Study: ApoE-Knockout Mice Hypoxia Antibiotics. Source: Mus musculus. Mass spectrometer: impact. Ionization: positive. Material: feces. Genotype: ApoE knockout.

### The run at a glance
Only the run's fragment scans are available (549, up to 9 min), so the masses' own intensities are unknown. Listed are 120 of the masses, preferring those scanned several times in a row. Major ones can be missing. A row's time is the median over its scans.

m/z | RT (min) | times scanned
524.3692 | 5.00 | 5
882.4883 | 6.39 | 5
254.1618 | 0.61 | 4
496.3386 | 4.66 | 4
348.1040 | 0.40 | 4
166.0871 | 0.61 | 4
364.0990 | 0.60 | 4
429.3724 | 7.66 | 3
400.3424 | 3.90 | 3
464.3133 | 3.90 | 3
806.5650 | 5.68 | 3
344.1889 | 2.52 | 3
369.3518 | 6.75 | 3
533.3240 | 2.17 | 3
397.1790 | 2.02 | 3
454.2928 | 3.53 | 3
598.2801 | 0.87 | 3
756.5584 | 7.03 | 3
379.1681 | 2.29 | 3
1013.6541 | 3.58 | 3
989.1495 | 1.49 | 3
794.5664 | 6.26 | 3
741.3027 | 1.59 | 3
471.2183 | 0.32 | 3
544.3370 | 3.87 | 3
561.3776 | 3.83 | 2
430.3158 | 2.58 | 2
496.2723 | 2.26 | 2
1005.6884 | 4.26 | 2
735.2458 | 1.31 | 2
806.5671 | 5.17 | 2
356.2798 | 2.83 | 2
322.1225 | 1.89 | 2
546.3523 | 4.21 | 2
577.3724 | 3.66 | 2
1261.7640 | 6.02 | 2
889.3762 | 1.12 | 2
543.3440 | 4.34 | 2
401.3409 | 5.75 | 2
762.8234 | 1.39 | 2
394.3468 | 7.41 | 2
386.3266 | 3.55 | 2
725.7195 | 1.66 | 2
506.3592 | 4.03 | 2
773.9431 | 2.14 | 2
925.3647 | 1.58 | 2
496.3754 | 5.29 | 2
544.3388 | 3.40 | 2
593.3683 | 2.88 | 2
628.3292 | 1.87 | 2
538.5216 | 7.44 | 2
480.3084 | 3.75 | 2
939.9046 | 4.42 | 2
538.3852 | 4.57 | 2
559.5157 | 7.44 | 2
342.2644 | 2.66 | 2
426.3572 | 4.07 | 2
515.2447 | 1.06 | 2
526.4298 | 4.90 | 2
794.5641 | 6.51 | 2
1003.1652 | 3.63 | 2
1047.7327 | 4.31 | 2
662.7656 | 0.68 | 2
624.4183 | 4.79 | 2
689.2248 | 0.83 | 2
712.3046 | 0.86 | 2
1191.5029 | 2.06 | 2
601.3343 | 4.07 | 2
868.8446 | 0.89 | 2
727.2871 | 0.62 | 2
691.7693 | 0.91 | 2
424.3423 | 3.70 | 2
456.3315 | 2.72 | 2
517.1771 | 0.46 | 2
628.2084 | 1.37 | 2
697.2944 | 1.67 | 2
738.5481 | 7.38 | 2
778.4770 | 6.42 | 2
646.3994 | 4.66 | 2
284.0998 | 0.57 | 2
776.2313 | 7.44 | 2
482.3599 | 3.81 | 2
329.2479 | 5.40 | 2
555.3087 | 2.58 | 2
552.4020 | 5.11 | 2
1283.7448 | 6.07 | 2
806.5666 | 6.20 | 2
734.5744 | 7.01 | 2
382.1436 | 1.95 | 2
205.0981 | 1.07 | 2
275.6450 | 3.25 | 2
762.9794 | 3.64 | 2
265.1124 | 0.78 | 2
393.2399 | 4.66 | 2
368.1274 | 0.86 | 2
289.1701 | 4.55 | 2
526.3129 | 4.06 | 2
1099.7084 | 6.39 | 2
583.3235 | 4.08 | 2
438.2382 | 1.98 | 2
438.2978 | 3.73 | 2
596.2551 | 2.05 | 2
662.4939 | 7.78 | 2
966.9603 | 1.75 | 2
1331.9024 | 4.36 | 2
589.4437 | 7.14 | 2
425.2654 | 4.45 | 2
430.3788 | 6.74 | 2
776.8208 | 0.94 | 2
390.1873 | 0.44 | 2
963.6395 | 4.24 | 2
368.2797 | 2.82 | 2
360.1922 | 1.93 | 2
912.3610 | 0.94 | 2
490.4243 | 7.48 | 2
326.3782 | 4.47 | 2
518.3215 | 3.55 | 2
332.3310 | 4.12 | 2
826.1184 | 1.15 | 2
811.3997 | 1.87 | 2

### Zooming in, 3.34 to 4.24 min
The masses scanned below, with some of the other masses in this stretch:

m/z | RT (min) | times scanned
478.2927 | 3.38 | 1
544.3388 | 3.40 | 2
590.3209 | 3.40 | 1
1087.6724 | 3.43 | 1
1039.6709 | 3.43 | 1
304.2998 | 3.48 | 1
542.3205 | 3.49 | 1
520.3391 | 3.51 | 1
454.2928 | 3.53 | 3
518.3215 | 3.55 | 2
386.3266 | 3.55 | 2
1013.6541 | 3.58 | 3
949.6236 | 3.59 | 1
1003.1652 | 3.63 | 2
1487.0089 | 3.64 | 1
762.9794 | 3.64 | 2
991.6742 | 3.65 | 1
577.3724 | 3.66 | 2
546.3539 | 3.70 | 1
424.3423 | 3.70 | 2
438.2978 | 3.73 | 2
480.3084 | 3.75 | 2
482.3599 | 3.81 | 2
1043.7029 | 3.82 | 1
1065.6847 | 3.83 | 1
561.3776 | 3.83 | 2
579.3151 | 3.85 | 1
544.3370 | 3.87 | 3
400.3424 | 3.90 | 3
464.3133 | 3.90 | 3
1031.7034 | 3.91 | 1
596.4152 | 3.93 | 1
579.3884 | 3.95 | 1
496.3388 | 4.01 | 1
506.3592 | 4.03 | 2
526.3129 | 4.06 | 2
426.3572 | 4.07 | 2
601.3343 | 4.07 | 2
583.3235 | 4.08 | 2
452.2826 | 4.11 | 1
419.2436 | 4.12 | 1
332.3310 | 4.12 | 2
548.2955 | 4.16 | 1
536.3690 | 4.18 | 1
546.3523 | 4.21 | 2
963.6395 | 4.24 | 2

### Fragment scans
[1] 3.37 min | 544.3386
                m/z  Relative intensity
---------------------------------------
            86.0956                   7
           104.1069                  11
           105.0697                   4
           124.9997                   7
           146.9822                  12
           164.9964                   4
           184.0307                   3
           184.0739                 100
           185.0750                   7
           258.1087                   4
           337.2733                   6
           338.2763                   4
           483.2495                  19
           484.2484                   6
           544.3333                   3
Probably LPC 20:4, C28H50NO7P, as [M+H]+.

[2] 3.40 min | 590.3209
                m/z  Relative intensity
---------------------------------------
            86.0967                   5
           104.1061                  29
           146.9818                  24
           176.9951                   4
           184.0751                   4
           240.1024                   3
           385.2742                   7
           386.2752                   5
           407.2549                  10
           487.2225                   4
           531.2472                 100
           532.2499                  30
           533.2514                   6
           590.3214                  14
Mass differences fit C3H9N to 531.2472. A weak lead: LPC 22:6, C30H50NO7P, [M+Na]+.

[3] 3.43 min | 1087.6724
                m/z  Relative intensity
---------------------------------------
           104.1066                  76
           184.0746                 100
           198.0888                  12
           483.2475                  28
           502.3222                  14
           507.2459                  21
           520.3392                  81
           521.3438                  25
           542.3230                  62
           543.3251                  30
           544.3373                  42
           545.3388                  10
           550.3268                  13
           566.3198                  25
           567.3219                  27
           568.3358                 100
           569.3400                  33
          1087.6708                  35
Elutes with scan 1, and together they fit one molecule, C28H50NO7P, as [M+H]+ there and [2M+H]+ here. So this ion is probably C56H101N2O14P2+.

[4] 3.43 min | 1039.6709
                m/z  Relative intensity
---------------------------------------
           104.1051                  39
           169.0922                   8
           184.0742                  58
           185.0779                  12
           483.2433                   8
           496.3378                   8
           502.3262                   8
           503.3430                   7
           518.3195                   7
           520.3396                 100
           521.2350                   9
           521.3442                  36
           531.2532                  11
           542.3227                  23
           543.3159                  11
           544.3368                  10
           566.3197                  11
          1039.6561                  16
Tentative composition C52H101N2O14P2+. Some main peaks are unassigned, so the spectrum may be mixed.

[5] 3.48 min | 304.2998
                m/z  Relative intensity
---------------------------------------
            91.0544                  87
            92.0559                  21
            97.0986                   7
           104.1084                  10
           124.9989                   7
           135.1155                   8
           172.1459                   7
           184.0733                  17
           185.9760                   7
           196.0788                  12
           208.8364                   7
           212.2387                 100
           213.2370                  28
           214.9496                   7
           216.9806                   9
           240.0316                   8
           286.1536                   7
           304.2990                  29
Ion formula C21H38N+; adduct and structure open. This scan alone may not settle the call.

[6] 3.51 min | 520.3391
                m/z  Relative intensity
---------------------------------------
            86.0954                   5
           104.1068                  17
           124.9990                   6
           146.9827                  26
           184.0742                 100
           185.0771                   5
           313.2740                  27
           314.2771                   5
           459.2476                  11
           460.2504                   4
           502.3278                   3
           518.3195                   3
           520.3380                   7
A weak lead: LPC 18:2, C26H50NO7P, [M+H]+.

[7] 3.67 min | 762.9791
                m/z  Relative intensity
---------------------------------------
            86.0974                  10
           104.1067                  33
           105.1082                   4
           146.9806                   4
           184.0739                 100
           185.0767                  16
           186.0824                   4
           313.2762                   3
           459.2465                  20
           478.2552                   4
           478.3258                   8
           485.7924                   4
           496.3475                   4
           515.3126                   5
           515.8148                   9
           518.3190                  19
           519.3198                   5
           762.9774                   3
Low-mass fragments fit 104.1067 C5H14NO+, 86.0974 C5H12N+. Formula: undetermined. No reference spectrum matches.

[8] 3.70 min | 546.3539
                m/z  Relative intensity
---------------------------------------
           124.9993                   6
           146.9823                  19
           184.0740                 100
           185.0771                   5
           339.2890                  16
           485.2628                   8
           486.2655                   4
A weak lead: LPC 20:3, C28H52NO7P, [M+H]+.

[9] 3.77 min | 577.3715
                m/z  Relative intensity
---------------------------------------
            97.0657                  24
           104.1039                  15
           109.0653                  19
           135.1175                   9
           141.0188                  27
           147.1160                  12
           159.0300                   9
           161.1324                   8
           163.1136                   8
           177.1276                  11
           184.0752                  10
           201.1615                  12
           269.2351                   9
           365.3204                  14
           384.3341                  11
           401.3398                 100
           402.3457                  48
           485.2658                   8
Mass differences fit C6H8O6 to 401.3398. Tentative composition C33H53O8+. This scan alone may not settle the call.

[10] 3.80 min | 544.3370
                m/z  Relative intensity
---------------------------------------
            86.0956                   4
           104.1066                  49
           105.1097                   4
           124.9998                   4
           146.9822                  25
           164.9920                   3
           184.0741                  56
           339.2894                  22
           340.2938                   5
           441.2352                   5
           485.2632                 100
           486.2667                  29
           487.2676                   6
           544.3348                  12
Tentative: LPC 18:1 (C26H52NO7P, [M+Na]+).

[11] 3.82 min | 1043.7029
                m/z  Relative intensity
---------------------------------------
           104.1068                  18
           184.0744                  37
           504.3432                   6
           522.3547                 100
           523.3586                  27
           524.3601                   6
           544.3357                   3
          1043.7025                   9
Appears at about the same time as scan 10, and the two masses fit one molecule, C26H52NO7P, as [M+Na]+ there and [2M+H]+ here. So this ion is probably C52H105N2O14P2+.

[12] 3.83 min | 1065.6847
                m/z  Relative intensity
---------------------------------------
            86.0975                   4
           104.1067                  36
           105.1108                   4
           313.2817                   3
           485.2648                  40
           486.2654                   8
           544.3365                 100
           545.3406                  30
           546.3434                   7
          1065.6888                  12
Comes out with scan 10, and the two masses fit one molecule, C26H52NO7P, as [M+Na]+ there and [2M+Na]+ here. The ion is then C52H104N2NaO14P2+.

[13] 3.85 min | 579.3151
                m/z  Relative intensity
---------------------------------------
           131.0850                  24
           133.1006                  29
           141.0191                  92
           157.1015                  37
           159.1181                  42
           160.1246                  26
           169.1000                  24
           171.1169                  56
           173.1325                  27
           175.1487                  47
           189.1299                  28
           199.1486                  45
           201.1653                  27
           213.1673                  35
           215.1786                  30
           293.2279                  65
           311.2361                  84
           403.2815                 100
Mass differences fit C6H8O6 to 403.2815. Tentative composition C31H47O10+.

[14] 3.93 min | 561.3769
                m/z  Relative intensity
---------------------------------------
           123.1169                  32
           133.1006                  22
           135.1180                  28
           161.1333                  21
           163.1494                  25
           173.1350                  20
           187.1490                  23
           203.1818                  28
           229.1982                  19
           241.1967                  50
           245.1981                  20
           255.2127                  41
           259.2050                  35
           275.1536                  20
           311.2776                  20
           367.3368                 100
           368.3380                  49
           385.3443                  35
Mass differences fit C6H8O6 to 385.3443. Tentative composition C33H53O7+.
Candidates for C33H52O7 [M+H]+, with the chance of each:
- 40% Vitamin D3 glucosiduronate, C=C1CCC(OC2OC(C(=O)O)C(O)C(O)C2O)CC1=CC=C1CCCC2(C)C1CCC2C(C)CCCC(C)C
- 60% not listed

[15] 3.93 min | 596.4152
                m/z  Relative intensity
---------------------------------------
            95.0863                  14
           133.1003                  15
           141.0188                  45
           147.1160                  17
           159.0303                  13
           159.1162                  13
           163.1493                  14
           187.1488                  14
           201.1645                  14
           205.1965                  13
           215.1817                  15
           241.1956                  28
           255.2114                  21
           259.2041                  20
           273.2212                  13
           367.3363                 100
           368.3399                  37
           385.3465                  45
Ion C33H58NO8+, likely [M+NH4]+ of C33H54O8; structure open.

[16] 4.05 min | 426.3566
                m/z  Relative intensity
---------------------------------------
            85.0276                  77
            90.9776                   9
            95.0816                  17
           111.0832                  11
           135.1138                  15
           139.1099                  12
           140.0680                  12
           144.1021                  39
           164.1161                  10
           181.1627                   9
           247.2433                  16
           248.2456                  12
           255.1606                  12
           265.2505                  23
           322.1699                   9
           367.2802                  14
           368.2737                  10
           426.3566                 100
Ion formula C25H48NO4+; adduct and structure open.

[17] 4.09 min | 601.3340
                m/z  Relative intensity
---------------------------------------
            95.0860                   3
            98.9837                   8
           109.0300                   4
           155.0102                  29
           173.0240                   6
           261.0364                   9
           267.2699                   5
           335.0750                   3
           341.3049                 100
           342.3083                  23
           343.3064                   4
Probably LPI 18:0, C27H53O12P, as [M+H]+.

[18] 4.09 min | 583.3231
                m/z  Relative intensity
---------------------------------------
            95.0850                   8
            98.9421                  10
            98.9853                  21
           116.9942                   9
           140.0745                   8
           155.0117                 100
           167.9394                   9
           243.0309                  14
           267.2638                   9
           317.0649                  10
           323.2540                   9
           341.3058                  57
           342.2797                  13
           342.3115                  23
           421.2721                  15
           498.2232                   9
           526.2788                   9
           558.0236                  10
Mass differences fit C6H10O5 to 421.2721. A weak lead: LPI 18:0, C27H53O12P, [M+H-H2O]+.

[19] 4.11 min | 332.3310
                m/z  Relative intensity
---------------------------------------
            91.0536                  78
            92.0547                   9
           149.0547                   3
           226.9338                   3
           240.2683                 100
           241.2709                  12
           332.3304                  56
Tentatively dodecyl-[(4-ethylphenyl)methyl]-dimethylazanium, CCCCCCCCCCCC[N+](C)(C)Cc1ccc(CC)cc1 or a related isomer (C23H42N, [M]+). This scan alone may not settle the call.

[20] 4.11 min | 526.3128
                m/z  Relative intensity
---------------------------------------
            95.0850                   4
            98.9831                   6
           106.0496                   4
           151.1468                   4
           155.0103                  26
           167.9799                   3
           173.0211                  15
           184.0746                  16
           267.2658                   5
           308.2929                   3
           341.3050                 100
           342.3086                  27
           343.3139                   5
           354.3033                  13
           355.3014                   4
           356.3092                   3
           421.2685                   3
A weak lead: LPS 18:0, C24H48NO9P, [M+H]+.

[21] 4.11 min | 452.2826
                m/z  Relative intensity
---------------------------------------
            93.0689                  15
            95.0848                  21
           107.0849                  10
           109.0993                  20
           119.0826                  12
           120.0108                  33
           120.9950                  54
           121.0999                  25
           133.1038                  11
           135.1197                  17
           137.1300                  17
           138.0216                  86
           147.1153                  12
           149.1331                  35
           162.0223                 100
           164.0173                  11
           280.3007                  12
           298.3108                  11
Tentatively CC(=O)NC(CS(=O)CC=C(C)CCC=C(C)CCC=C(C)CCC=C(C)C)C(=O)O (C25H41NO4S, [M+H]+).
Candidates for C25H41NO4S [M+H]+, with the chance of each:
- 54% CC(=O)NC(CS(=O)CC=C(C)CCC=C(C)CCC=C(C)CCC=C(C)C)C(=O)O
- 46% not listed

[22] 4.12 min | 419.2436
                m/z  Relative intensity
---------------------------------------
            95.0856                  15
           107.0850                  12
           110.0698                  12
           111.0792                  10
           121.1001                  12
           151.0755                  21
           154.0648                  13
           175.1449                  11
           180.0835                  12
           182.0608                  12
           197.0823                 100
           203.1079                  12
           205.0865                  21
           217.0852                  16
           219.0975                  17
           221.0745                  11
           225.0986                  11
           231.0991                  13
Tentative composition C24H35O6+.

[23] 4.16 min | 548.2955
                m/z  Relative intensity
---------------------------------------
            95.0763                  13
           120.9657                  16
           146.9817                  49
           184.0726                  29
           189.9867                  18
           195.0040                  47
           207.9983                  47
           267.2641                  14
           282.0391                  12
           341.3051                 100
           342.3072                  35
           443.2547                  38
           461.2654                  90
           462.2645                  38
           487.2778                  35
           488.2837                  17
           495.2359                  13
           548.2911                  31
A weak lead: LPS 18:0, C24H48NO9P, [M+Na]+.

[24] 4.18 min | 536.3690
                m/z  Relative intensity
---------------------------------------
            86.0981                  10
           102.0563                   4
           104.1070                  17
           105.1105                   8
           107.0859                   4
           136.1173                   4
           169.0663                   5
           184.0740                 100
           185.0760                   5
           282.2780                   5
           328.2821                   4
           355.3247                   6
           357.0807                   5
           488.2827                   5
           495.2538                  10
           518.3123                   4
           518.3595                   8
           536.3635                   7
Probably LPC 19:1, C27H54NO7P, as [M+H]+.

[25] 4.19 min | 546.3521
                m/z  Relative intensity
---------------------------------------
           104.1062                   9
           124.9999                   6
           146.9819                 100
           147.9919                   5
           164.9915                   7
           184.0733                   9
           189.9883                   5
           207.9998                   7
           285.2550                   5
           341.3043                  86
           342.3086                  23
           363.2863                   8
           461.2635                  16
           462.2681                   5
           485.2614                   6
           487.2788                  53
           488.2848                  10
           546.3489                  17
Mass differences fit C3H9N to 487.2788. Probably LPC 18:0, C26H54NO7P, as [M+Na]+.

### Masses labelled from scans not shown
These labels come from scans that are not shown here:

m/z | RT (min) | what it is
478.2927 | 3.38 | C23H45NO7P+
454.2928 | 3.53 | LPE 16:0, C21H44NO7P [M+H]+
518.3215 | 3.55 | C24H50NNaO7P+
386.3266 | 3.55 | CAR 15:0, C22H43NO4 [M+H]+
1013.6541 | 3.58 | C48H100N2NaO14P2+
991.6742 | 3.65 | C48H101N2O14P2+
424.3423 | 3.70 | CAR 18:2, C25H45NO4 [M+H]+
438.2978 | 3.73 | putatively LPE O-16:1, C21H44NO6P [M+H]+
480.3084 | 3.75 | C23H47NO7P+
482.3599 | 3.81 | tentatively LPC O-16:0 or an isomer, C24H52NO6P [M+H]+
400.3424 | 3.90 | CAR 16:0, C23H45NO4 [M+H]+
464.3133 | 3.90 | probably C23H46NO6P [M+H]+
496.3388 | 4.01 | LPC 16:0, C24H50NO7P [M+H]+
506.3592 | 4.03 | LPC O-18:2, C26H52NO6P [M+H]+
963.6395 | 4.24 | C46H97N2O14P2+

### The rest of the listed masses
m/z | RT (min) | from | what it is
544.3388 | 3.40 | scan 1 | likely LPC 20:4, C28H50NO7P [M+H]+
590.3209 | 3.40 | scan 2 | tentatively LPC 22:6, C30H50NO7P [M+Na]+
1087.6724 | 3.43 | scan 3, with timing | probably [2M+H]+ of the molecule that gives 544.3388 (likely LPC 20:4)
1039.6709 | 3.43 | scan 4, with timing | probably [2M+H]+ of the molecule that gives 520.3391 (tentatively LPC 18:2)
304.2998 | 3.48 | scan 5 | probably C21H38N+
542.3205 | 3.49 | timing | probably [M+Na]+ of the molecule that gives 520.3391 (tentatively LPC 18:2)
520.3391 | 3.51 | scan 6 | tentatively LPC 18:2, C26H50NO7P [M+H]+
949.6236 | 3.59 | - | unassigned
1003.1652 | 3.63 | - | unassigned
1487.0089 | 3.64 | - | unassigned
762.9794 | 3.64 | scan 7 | unassigned
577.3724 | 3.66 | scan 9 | tentatively C33H53O8+
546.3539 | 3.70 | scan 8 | tentatively LPC 20:3, C28H52NO7P [M+H]+
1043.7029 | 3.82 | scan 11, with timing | probably [2M+H]+ of the molecule that gives 544.3370 (tentatively LPC 18:1 or an isomer)
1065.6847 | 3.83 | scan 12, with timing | probably [2M+Na]+ of the molecule that gives 544.3370 (tentatively LPC 18:1 or an isomer)
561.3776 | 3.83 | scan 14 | tentatively C33H53O7+
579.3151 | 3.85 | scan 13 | tentatively C31H47O10+
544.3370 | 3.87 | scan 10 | tentatively LPC 18:1 or an isomer, C26H52NO7P [M+Na]+
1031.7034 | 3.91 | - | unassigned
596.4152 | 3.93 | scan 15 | probably C33H54O8 [M+NH4]+
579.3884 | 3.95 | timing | probably [M+H]+ of the molecule that gives 596.4152 (C33H54O8)
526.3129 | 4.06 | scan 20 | tentatively LPS 18:0, C24H48NO9P [M+H]+
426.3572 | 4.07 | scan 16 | probably C25H48NO4+
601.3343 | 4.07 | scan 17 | likely LPI 18:0, C27H53O12P [M+H]+
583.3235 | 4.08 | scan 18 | tentatively LPI 18:0, C27H53O12P [M+H-H2O]+
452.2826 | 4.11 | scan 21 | tentatively CC(=O)NC(CS(=O)CC=C(C)CCC=C(C)CCC=C(C)CCC=C(C)C)C(=O)O, C25H41NO4S [M+H]+
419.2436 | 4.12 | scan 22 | tentatively C24H35O6+
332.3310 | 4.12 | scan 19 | tentatively dodecyl-[(4-ethylphenyl)methyl]-dimethylazanium or an isomer, C23H42N [M]+, usually a lab contaminant
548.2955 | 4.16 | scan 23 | tentatively LPS 18:0, C24H48NO9P [M+Na]+
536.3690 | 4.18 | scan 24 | likely LPC 19:1, C27H54NO7P [M+H]+
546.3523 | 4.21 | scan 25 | likely LPC 18:0, C26H54NO7P [M+Na]+

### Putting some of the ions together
- At 3.40 min, 2 masses probably come from one molecule, likely LPC 20:4 (C28H50NO7P): 544.3388 [M+H]+ and 1087.6724 [2M+H]+.
- At 3.51 min, 3 masses probably come from one molecule, tentatively LPC 18:2 (C26H50NO7P): 520.3391 [M+H]+, 542.3205 [M+Na]+ and 1039.6709 [2M+H]+.
- At 3.87 min, 3 masses probably come from one molecule, tentatively LPC 18:1 or an isomer (C26H52NO7P): 544.3370 [M+Na]+, 1043.7029 [2M+H]+ and 1065.6847 [2M+Na]+.
- At 3.93 min, 2 masses probably come from one molecule, C33H54O8: 596.4152 [M+NH4]+ and 579.3884 [M+H]+.